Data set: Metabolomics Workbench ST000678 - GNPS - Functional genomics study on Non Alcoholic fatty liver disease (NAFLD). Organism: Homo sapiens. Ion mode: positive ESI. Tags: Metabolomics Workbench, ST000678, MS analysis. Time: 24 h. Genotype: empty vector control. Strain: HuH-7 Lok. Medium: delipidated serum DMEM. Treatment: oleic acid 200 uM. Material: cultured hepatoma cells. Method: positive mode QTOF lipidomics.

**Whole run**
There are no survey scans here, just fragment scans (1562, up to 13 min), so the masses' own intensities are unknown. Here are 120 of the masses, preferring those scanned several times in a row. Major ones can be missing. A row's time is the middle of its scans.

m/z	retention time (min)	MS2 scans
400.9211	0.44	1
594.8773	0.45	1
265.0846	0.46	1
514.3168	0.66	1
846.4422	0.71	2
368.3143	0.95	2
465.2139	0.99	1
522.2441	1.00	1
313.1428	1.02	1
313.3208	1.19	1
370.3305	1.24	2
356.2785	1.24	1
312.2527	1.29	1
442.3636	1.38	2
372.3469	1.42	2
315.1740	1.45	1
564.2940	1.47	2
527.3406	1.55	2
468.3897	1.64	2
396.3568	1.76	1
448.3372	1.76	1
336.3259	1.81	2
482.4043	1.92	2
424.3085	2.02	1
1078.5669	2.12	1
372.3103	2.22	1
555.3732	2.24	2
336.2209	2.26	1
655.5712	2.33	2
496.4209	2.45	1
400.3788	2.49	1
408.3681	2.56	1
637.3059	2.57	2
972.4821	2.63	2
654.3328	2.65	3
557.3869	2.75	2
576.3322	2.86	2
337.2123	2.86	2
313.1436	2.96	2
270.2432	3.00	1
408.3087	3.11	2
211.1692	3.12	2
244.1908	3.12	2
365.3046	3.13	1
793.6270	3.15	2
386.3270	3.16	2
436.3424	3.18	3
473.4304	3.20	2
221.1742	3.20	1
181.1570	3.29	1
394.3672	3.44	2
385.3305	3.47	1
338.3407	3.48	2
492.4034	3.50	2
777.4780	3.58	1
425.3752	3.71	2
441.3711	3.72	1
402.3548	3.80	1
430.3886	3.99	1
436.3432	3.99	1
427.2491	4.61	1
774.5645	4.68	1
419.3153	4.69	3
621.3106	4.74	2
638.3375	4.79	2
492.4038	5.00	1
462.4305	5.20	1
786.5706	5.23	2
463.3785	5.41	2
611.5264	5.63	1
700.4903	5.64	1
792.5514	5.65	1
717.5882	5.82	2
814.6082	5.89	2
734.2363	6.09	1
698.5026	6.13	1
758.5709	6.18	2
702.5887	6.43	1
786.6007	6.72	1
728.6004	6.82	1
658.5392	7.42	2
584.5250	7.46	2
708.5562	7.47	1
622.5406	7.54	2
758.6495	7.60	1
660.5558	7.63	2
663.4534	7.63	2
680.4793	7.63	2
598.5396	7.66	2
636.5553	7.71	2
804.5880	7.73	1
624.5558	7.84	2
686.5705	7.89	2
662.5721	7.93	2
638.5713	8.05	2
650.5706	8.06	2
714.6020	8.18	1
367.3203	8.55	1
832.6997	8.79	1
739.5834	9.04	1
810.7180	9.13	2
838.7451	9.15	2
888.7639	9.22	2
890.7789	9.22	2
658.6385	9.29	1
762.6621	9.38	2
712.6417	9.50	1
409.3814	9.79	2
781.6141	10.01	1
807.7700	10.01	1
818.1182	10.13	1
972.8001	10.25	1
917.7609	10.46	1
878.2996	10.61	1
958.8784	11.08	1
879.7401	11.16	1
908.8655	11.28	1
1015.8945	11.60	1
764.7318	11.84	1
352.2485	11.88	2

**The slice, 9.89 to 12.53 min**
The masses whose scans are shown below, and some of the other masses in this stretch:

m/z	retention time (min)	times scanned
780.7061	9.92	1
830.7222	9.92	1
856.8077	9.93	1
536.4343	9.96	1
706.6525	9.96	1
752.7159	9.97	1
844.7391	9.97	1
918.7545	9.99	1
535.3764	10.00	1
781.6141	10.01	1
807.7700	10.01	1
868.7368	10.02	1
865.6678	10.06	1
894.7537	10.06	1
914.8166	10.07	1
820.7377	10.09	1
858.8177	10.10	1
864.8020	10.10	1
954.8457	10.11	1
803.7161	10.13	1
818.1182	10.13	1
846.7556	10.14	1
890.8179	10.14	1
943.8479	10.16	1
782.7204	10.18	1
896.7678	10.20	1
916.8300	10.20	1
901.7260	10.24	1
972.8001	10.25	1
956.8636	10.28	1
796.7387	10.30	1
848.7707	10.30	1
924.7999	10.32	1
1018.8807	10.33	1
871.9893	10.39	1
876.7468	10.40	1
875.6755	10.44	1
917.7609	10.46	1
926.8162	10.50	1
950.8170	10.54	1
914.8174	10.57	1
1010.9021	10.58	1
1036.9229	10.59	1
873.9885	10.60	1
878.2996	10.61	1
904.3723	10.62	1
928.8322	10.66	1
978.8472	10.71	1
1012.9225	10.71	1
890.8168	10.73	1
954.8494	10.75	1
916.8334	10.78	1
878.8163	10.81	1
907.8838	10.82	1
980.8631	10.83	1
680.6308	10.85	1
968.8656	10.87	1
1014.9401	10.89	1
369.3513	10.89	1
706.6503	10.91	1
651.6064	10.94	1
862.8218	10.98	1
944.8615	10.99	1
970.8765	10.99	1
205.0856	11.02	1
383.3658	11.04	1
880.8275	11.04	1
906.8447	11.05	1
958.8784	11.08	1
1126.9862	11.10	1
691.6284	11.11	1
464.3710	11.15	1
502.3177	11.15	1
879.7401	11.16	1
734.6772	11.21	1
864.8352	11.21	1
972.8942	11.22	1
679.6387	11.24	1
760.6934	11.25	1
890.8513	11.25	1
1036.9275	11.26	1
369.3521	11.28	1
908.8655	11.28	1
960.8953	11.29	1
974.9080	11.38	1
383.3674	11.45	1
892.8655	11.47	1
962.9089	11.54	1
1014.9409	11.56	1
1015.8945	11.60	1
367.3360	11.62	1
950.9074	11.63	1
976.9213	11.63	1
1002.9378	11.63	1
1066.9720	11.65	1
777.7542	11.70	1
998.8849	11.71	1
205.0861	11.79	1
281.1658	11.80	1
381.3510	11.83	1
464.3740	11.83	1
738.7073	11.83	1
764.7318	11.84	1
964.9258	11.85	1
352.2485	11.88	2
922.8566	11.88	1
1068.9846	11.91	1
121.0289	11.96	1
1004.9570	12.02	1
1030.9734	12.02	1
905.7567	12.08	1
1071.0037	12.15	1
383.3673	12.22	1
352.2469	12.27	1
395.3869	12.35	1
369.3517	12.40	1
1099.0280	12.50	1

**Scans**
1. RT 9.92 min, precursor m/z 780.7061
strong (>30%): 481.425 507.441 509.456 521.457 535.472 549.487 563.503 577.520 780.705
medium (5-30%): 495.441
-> Level 3: TG 45:1 | C48H90O6 | [M+NH4]+.
Peak formulas, by exact mass:
m/z 481.425 C30H57O4+
m/z 495.441 C31H59O4+
m/z 507.441 C32H59O4+
m/z 509.456 C32H61O4+
m/z 521.457 C33H61O4+
m/z 535.472 C34H63O4+
m/z 549.487 C35H65O4+
m/z 563.503 C36H67O4+
m/z 577.520 C37H69O4+
m/z 780.705 precursor

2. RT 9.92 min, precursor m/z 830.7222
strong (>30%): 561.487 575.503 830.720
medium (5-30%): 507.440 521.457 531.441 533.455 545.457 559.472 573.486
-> Lipid: TG 49:4 (C52H92O6, [M+NH4]+).
Peak formulas, by exact mass:
m/z 507.440 C32H59O4+
m/z 521.457 C33H61O4+
m/z 531.441 C34H59O4+
m/z 533.455 C34H61O4+
m/z 545.457 C35H61O4+
m/z 559.472 C36H63O4+
m/z 561.487 C36H65O4+
m/z 573.486 C37H65O4+
m/z 575.503 C37H67O4+
m/z 830.720 precursor

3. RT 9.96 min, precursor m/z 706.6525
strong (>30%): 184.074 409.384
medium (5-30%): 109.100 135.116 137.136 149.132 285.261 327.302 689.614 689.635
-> Small ions: 149.132 C11H17+, 135.116 C10H15+. No formula scored well. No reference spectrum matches.

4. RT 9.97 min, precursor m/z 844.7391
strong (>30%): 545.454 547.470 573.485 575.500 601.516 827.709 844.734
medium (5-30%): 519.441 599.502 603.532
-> Level 3: TG 50:4 | C53H94O6 | [M+NH4]+. Only the total of carbons and double bonds is known.
Peak formulas, by exact mass:
m/z 519.441 C33H59O4+
m/z 545.454 C35H61O4+
m/z 547.470 C35H63O4+
m/z 573.485 C37H65O4+
m/z 575.500 C37H67O4+
m/z 599.502 C39H67O4+
m/z 601.516 C39H69O4+
m/z 603.532 C39H71O4+
m/z 827.709 C53H95O6+ loss of NH3
m/z 844.734 precursor

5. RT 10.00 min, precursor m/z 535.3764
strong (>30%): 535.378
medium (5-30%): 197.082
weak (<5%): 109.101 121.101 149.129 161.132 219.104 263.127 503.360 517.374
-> Small ions: 161.132 C12H17+, 121.101 C9H13+, 109.101 C8H13+. No formula scored well. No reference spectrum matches.

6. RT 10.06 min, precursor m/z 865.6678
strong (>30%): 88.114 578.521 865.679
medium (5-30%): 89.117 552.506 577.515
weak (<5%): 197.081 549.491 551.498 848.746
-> Comes out with scan 4, and together they fit one molecule, C53H94O6, as [M+NH4]+ there and [M+K]+ here. So this ion is probably C53H94KO6+.

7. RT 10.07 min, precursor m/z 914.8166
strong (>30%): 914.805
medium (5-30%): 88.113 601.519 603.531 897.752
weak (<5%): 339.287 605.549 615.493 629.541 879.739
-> Best ion formula, uncertain: C58H108NO6+. The call may need more than this one scan.

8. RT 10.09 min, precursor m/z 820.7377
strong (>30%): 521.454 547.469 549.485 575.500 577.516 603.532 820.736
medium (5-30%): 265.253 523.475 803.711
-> Level 3: TG 48:2 | C51H94O6 | [M+NH4]+. Only the total of carbons and double bonds is known.
Peak formulas, by exact mass:
m/z 265.253 C18H33O+
m/z 521.454 C33H61O4+
m/z 523.475 C33H63O4+
m/z 547.469 C35H63O4+
m/z 549.485 C35H65O4+
m/z 575.500 C37H67O4+
m/z 577.516 C37H69O4+
m/z 603.532 C39H71O4+
m/z 803.711 C51H95O6+ loss of NH3
m/z 820.736 precursor

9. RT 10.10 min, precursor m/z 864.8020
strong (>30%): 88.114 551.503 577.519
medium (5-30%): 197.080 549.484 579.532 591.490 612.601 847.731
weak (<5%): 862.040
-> Ion formula C54H106NO6+; adduct and structure open. (p = 0.95). Likely class: Glycerolipids. A better scan would help confirm this.
Peak formulas, by exact mass:
m/z 197.080 C10H13O4+
m/z 551.503 C35H67O4+
m/z 577.519 C37H69O4+
m/z 579.532 C37H71O4+

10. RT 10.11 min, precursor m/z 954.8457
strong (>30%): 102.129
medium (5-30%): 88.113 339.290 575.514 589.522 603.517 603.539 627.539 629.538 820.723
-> Ion formula C61H112NO6+; adduct and structure open. (p = 0.94). Likely class: Glycerolipids.
Peak formulas, by exact mass:
m/z 339.290 C21H39O3+
m/z 589.522 C38H69O4+
m/z 629.538 C40H71NO4+•

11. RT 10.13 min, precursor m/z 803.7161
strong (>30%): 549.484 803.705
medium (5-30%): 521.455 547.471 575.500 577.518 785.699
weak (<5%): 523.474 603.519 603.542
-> Appears at about the same time as scan 8, and the two masses fit one molecule, C51H94O6, as [M+NH4]+ there and [M+H]+ here. So this ion is probably C51H95O6+.
Peak formulas, by exact mass:
m/z 521.455 C33H61O4+
m/z 523.474 C33H63O4+
m/z 547.471 C35H63O4+
m/z 549.484 C35H65O4+
m/z 575.500 C37H67O4+
m/z 577.518 C37H69O4+
m/z 785.699 C51H93O5+ loss of H2O
m/z 803.705 precursor

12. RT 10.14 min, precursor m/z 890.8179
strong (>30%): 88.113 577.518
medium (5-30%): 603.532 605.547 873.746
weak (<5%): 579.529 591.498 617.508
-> Ion formula C56H108NO6+; adduct and structure open. (p = 1.00). Likely class: Glycerolipids.
Peak formulas, by exact mass:
m/z 577.518 C37H69O4+
m/z 591.498 C37H67O5+
m/z 603.532 C39H71O4+
m/z 605.547 C39H73O4+

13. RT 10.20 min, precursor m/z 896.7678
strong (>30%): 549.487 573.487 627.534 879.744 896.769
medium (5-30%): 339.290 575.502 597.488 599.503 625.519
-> Level 3: TG 54:6 | C57H98O6 | [M+NH4]+.
Peak formulas, by exact mass:
m/z 339.290 C21H39O3+
m/z 549.487 C35H65O4+
m/z 573.487 C37H65O4+
m/z 575.502 C37H67O4+
m/z 597.488 C39H65O4+
m/z 599.503 C39H67O4+
m/z 625.519 C41H69O4+
m/z 627.534 C41H71O4+
m/z 879.744 C57H99O6+ loss of NH3
m/z 896.769 precursor

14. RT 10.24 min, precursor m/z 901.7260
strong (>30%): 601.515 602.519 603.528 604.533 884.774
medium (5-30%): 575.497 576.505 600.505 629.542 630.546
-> Comes out with scan 13, and the two masses fit one molecule, C57H98O6, as [M+NH4]+ there and [M+Na]+ here. That would make the ion C57H98NaO6+.

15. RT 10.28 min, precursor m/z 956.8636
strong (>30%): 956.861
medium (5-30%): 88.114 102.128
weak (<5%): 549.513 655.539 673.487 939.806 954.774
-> Best ion formula, uncertain: C61H114NO6+. (p = 0.72)

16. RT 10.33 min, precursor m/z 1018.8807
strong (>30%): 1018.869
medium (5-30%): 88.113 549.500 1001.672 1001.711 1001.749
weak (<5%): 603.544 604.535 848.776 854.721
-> Best ion formula, uncertain: C66H116NO6+. A better scan would help confirm this.

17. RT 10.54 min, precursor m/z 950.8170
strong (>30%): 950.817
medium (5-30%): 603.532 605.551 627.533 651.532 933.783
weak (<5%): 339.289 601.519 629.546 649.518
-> Ion formula C61H108NO6+; adduct and structure open. (p = 1.00). Likely class: Glycerolipids.
Peak formulas, by exact mass:
m/z 339.289 C21H39O3+
m/z 601.519 C39H69O4+
m/z 603.532 C39H71O4+
m/z 605.551 C39H73O4+
m/z 627.533 C41H71O4+
m/z 629.546 C41H73O4+
m/z 649.518 C43H69O4+
m/z 651.532 C43H71O4+
m/z 950.817 precursor

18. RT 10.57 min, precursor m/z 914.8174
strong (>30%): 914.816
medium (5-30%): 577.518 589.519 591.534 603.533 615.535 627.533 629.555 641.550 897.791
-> Ion formula C58H108NO6+; adduct and structure open. (p = 0.99).
Peak formulas, by exact mass:
m/z 577.518 C37H69O4+
m/z 589.519 C38H69O4+
m/z 591.534 C38H71O4+
m/z 603.533 C39H71O4+
m/z 615.535 C40H71O4+
m/z 627.533 C41H71O4+
m/z 641.550 C42H73O4+
m/z 897.791 C58H105O6+ loss of NH3
m/z 914.816 precursor

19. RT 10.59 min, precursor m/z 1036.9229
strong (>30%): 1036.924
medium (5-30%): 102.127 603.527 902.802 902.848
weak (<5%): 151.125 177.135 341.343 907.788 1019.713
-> Best ion formula, uncertain: C67H122NO6+.

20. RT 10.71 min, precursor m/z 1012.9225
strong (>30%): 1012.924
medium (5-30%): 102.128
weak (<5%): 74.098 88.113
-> Best ion formula, uncertain: C65H122NO6+. (p = 0.88) Likely class: Glycerolipids.

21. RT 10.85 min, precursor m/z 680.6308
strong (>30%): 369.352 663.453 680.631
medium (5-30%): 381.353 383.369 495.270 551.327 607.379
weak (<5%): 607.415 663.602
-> Level 3: CE 19:2 | C46H78O2 | [M+NH4]+.
Peak formulas, by exact mass:
m/z 369.352 C27H45+
m/z 381.353 C28H45+
m/z 383.369 C28H47+
m/z 680.631 precursor

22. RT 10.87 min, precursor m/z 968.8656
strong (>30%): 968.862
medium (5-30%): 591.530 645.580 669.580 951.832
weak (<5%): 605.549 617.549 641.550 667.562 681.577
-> triacylglycerol; TG 59:5; C62H110O6; [M+NH4]+.
Peak formulas, by exact mass:
m/z 605.549 C39H73O4+
m/z 617.549 C40H73O4+
m/z 641.550 C42H73O4+
m/z 645.580 C42H77O4+
m/z 667.562 C44H75O4+
m/z 669.580 C44H77O4+
m/z 681.577 C45H77O4+
m/z 951.832 C62H111O6+ loss of NH3
m/z 968.862 precursor

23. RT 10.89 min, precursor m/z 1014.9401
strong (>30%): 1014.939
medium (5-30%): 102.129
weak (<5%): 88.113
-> Ion formula C65H124NO6+; adduct and structure open. (p = 0.91) Likely class: Glycerolipids.

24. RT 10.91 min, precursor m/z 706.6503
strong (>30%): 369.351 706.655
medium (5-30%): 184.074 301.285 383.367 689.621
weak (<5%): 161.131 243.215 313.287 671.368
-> Fragments are those of a cholesteryl ester. Mass fits CE 21:3, C48H80O2, as [M+NH4]+. Double-bond position and branching are not determined.
Peak formulas, by exact mass:
m/z 369.351 C27H45+
m/z 383.367 C28H47+
m/z 689.621 C48H81O2+ loss of NH3
m/z 706.655 precursor

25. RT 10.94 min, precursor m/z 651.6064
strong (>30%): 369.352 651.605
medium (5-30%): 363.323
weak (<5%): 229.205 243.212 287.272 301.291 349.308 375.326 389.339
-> Probably CE 18:1, C45H78O2, as [M+H]+. A better scan would help confirm this. (p = 0.84).
Peak formulas, by exact mass:
m/z 287.272 C21H35+
m/z 349.308 C23H41O2+
m/z 369.352 C27H45+
m/z 375.326 C25H43O2+
m/z 389.339 C26H45O2+
m/z 651.605 precursor

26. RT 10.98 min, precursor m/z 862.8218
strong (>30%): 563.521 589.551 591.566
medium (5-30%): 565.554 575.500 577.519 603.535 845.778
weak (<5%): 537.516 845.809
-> Ion formula C55H108NO5+; adduct and structure open.

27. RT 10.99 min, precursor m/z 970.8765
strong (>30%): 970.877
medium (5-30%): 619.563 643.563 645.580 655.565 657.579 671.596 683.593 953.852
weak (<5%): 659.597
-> [M+NH4]+ of TG 59:4, C62H112O6 (rule-based lipid annotation). Only the total of carbons and double bonds is known.
Peak formulas, by exact mass:
m/z 619.563 C40H75O4+
m/z 643.563 C42H75O4+
m/z 645.580 C42H77O4+
m/z 655.565 C43H75O4+
m/z 657.579 C43H77O4+
m/z 659.597 C43H79O4+
m/z 671.596 C44H79O4+
m/z 683.593 C45H79O4+
m/z 953.852 C62H113O6+ loss of NH3
m/z 970.877 precursor

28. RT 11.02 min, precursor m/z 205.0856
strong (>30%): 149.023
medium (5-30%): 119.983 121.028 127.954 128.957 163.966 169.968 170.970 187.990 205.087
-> [M+H-H2O]+ of C12H14O4; probably Monobutyl phthalate, CCCCOC(=O)c1ccccc1C(=O)O or a near isomer. (p = 0.83). Likely class: Benzene and substituted derivatives.
Possible structures for C12H14O4 [M+H-H2O]+ (probability):
0.39 Monobutyl phthalate, CCCCOC(=O)c1ccccc1C(=O)O
0.61 something else
Peak formulas, by exact mass:
m/z 121.028 C7H5O2+ loss of C5H8O
m/z 149.023 C8H5O3+ loss of C4H8
m/z 205.087 precursor

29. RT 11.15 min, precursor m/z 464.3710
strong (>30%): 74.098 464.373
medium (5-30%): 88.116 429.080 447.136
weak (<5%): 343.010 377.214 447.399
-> Best ion formula, uncertain: C28H50NO4+. A better scan would help confirm this.

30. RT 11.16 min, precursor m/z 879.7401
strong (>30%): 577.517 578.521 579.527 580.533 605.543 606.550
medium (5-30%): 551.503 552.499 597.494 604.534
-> Ion formula C55H100NaO6+; adduct and structure open. This ion alone may not settle the call.

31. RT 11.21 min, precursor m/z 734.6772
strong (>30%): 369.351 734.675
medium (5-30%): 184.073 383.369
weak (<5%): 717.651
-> Lipid: CE 23:3 (C50H84O2, [M+NH4]+).
Peak formulas, by exact mass:
m/z 369.351 C27H45+
m/z 383.369 C28H47+
m/z 734.675 precursor

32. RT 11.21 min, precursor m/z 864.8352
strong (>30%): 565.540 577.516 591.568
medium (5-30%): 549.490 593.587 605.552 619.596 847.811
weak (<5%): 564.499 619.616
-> Best ion formula, uncertain: C55H110NO5+. (p = 0.90).
Peak formulas, by exact mass:
m/z 591.568 C39H75O3+
m/z 593.587 C39H77O3+
m/z 847.811 C55H107O5+ loss of NH3

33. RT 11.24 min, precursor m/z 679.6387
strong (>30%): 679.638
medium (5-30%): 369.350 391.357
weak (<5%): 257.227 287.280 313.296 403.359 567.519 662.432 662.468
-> Probably CE 20:1, C47H82O2, as [M+H]+. (p = 0.74).
Peak formulas, by exact mass:
m/z 257.227 C19H29+
m/z 369.350 C27H45+
m/z 391.357 C26H47O2+
m/z 403.359 C27H47O2+
m/z 679.638 precursor

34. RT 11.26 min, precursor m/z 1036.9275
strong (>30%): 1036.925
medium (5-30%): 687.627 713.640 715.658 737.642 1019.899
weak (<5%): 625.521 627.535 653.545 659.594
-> Best ion formula, uncertain: C67H122NO6+.
Peak formulas, by exact mass:
m/z 625.521 C41H69O4+
m/z 627.535 C41H71O4+
m/z 659.594 C43H79O4+
m/z 687.627 C45H83O4+
m/z 713.640 C47H85O4+
m/z 715.658 C47H87O4+
m/z 737.642 C49H85O4+
m/z 1019.899 C67H119O6+ loss of NH3
m/z 1036.925 precursor

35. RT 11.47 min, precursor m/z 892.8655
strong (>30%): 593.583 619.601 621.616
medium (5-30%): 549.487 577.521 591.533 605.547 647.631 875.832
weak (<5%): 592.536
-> Best ion formula, uncertain: C57H114NO5+.
Peak formulas, by exact mass:
m/z 593.583 C39H77O3+
m/z 619.601 C41H79O3+
m/z 621.616 C41H81O3+
m/z 647.631 C43H83O3+

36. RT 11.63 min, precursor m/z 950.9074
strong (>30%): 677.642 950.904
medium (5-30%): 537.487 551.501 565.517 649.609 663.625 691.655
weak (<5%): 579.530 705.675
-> Lipid: TG 57:0 (C60H116O6, [M+NH4]+).
Peak formulas, by exact mass:
m/z 537.487 C34H65O4+
m/z 551.501 C35H67O4+
m/z 565.517 C36H69O4+
m/z 649.609 C42H81O4+
m/z 663.625 C43H83O4+
m/z 677.642 C44H85O4+
m/z 705.675 C46H89O4+
m/z 950.904 precursor

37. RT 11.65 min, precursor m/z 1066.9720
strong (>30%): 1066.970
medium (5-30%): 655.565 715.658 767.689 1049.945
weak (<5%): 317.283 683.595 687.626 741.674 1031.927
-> Likely formula C69H124O6 ([M+NH4]+, ion C69H128NO6+). (p = 0.98). Likely class: Glycerolipids.
Peak formulas, by exact mass:
m/z 317.283 C22H37O+
m/z 655.565 C43H75O4+
m/z 683.595 C45H79O4+
m/z 687.626 C45H83O4+
m/z 715.658 C47H87O4+
m/z 741.674 C49H89O4+
m/z 767.689 C51H91O4+
m/z 1049.945 C69H125O6+ loss of NH3
m/z 1066.970 precursor

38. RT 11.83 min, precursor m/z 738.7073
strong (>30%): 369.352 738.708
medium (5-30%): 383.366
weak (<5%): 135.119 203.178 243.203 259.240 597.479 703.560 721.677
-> Level 3: CE 23:1 | C50H88O2 | [M+NH4]+. Double-bond position and branching are not determined.
Peak formulas, by exact mass:
m/z 369.352 C27H45+
m/z 383.366 C28H47+
m/z 738.708 precursor

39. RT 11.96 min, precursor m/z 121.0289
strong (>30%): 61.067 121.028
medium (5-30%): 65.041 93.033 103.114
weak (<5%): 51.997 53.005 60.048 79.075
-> Ion formula C7H5O2+; adduct and structure open.

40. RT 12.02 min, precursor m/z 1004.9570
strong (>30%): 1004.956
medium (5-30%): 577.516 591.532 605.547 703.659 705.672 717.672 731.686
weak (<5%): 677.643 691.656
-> Level 3: TG 61:1 | C64H122O6 | [M+NH4]+.
Peak formulas, by exact mass:
m/z 577.516 C37H69O4+
m/z 591.532 C38H71O4+
m/z 605.547 C39H73O4+
m/z 677.643 C44H85O4+
m/z 691.656 C45H87O4+
m/z 703.659 C46H87O4+
m/z 705.672 C46H89O4+
m/z 717.672 C47H89O4+
m/z 731.686 C48H91O4+
m/z 1004.956 precursor

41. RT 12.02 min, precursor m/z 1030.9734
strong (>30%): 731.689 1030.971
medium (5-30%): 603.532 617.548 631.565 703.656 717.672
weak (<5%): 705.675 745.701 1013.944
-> Likely formula C66H124O6 ([M+NH4]+, ion C66H128NO6+). (p = 0.97). Likely class: Glycerolipids.
Peak formulas, by exact mass:
m/z 603.532 C39H71O4+
m/z 617.548 C40H73O4+
m/z 631.565 C41H75O4+
m/z 703.656 C46H87O4+
m/z 705.675 C46H89O4+
m/z 717.672 C47H89O4+
m/z 731.689 C48H91O4+
m/z 1013.944 C66H125O6+ loss of NH3
m/z 1030.971 precursor

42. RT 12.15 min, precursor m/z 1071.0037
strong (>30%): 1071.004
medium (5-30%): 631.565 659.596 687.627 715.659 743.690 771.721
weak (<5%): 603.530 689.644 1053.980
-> Best ion formula, uncertain: C69H132NO6+.
Peak formulas, by exact mass:
m/z 631.565 C41H75O4+
m/z 659.596 C43H79O4+
m/z 687.627 C45H83O4+
m/z 689.644 C45H85O4+
m/z 715.659 C47H87O4+
m/z 743.690 C49H91O4+
m/z 771.721 C51H95O4+
m/z 1053.980 C69H129O6+ loss of NH3
m/z 1071.004 precursor

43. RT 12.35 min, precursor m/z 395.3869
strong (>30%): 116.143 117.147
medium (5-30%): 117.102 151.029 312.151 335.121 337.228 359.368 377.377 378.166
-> Neutral losses: H2O to 377.377. Small ions: 117.102 C5H13N2O+, 116.143 C7H18N+. No formula scored well. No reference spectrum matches.

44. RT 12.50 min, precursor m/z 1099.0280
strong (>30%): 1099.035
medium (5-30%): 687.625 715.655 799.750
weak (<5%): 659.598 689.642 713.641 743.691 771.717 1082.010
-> Likely formula C71H132O6 ([M+NH4]+, ion C71H136NO6+). (p = 0.99).
Peak formulas, by exact mass:
m/z 659.598 C43H79O4+
m/z 687.625 C45H83O4+
m/z 689.642 C45H85O4+
m/z 713.641 C47H85O4+
m/z 743.691 C49H91O4+
m/z 799.750 C53H99O4+
m/z 1082.010 C71H133O6+ loss of NH3
m/z 1099.035 precursor

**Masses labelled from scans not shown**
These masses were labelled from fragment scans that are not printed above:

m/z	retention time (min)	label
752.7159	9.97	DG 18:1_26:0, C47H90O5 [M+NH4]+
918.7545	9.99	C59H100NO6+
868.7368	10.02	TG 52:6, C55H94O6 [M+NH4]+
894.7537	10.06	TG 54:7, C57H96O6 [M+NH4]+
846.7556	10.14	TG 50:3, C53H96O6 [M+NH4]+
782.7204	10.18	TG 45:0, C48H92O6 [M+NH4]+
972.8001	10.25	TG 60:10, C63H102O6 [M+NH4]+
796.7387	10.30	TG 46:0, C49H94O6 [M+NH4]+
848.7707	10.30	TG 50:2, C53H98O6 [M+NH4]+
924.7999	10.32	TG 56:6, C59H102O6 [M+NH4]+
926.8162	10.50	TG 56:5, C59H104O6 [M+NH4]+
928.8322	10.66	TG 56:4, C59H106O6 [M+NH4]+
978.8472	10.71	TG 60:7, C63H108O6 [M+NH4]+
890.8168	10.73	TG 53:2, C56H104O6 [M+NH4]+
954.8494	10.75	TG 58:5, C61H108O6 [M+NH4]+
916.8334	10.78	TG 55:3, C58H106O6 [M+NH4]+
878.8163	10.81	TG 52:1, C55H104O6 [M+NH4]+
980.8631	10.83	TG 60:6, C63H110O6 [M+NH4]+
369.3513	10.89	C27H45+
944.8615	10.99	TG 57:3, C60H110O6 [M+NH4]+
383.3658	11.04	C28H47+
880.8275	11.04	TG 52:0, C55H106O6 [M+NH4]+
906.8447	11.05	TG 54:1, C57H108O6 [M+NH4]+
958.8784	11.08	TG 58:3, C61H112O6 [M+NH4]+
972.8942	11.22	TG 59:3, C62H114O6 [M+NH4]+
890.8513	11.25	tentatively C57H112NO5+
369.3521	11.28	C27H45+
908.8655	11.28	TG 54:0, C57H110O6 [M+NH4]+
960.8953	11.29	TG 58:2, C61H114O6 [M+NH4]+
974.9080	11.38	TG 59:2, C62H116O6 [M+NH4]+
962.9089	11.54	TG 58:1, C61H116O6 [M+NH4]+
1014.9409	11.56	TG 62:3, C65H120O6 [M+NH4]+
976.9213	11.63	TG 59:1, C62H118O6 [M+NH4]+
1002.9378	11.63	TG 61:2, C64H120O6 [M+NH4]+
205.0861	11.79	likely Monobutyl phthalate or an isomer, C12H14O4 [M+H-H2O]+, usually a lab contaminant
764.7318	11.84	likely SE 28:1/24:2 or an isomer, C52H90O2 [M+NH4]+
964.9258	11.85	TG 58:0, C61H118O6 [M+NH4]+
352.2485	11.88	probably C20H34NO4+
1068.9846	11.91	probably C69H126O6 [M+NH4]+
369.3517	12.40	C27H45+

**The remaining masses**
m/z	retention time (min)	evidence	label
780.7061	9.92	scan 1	TG 45:1, C48H90O6 [M+NH4]+
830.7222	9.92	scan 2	TG 49:4, C52H92O6 [M+NH4]+
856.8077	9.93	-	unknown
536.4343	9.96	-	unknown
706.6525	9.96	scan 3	unknown
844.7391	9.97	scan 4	TG 50:4, C53H94O6 [M+NH4]+
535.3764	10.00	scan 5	unknown
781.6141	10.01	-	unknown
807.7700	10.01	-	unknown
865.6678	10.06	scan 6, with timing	probably [M+K]+ of the molecule that gives 844.7391 (TG 50:4)
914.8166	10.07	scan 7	tentatively C58H108NO6+
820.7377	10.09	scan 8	TG 48:2, C51H94O6 [M+NH4]+
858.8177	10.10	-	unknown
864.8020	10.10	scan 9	probably C54H106NO6+
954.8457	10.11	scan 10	C61H112NO6+
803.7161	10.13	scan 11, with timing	probably [M+H]+ of the molecule that gives 820.7377 (TG 48:2)
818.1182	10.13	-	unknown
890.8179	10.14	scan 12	C56H108NO6+
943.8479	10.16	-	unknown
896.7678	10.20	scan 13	TG 54:6, C57H98O6 [M+NH4]+
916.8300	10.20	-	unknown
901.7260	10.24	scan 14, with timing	probably [M+Na]+ of the molecule that gives 896.7678 (TG 54:6)
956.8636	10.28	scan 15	tentatively C61H114NO6+
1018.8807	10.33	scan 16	tentatively C66H116NO6+
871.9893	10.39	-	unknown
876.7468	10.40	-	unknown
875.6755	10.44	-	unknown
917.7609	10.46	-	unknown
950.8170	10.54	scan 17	C61H108NO6+
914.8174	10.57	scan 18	C58H108NO6+
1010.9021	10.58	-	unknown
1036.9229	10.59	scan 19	tentatively C67H122NO6+
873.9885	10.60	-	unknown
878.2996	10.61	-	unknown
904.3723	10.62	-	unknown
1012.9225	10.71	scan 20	tentatively C65H122NO6+
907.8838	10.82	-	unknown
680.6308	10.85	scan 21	CE 19:2, C46H78O2 [M+NH4]+
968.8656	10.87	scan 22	TG 59:5, C62H110O6 [M+NH4]+
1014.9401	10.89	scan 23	C65H124NO6+
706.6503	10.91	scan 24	CE 21:3, C48H80O2 [M+NH4]+
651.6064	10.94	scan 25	likely CE 18:1, C45H78O2 [M+H]+
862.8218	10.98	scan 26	probably C55H108NO5+
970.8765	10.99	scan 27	TG 59:4, C62H112O6 [M+NH4]+
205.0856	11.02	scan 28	likely Monobutyl phthalate or an isomer, C12H14O4 [M+H-H2O]+, usually a lab contaminant
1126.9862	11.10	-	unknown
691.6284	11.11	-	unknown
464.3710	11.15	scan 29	tentatively C28H50NO4+
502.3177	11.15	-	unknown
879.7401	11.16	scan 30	probably C55H100NaO6+
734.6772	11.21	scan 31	CE 23:3, C50H84O2 [M+NH4]+
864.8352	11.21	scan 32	tentatively C55H110NO5+
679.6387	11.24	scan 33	likely CE 20:1, C47H82O2 [M+H]+
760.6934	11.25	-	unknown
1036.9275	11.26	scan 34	tentatively C67H122NO6+
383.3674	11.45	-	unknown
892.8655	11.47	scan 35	tentatively C57H114NO5+
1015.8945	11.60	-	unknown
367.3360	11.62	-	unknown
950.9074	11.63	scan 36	TG 57:0, C60H116O6 [M+NH4]+
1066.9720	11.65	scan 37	probably C69H124O6 [M+NH4]+
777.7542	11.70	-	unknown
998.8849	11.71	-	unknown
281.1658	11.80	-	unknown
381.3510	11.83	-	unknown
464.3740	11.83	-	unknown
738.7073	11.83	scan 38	CE 23:1, C50H88O2 [M+NH4]+
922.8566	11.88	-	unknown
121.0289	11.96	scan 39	probably C7H5O2+
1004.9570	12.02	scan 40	TG 61:1, C64H122O6 [M+NH4]+
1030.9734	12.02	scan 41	probably C66H124O6 [M+NH4]+
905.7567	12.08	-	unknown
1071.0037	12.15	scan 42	tentatively C69H132NO6+
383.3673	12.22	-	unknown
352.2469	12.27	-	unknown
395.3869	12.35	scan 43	unknown
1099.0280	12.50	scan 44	probably C71H132O6 [M+NH4]+

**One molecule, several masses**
- At 9.97 min, 2 masses probably come from one molecule, TG 50:4 (C53H94O6): 844.7391 [M+NH4]+ and 865.6678 [M+K]+.
- At 10.09 min, 2 masses probably come from one molecule, TG 48:2 (C51H94O6): 820.7377 [M+NH4]+ and 803.7161 [M+H]+.
- At 10.20 min, 2 masses probably come from one molecule, TG 54:6 (C57H98O6): 896.7678 [M+NH4]+ and 901.7260 [M+Na]+.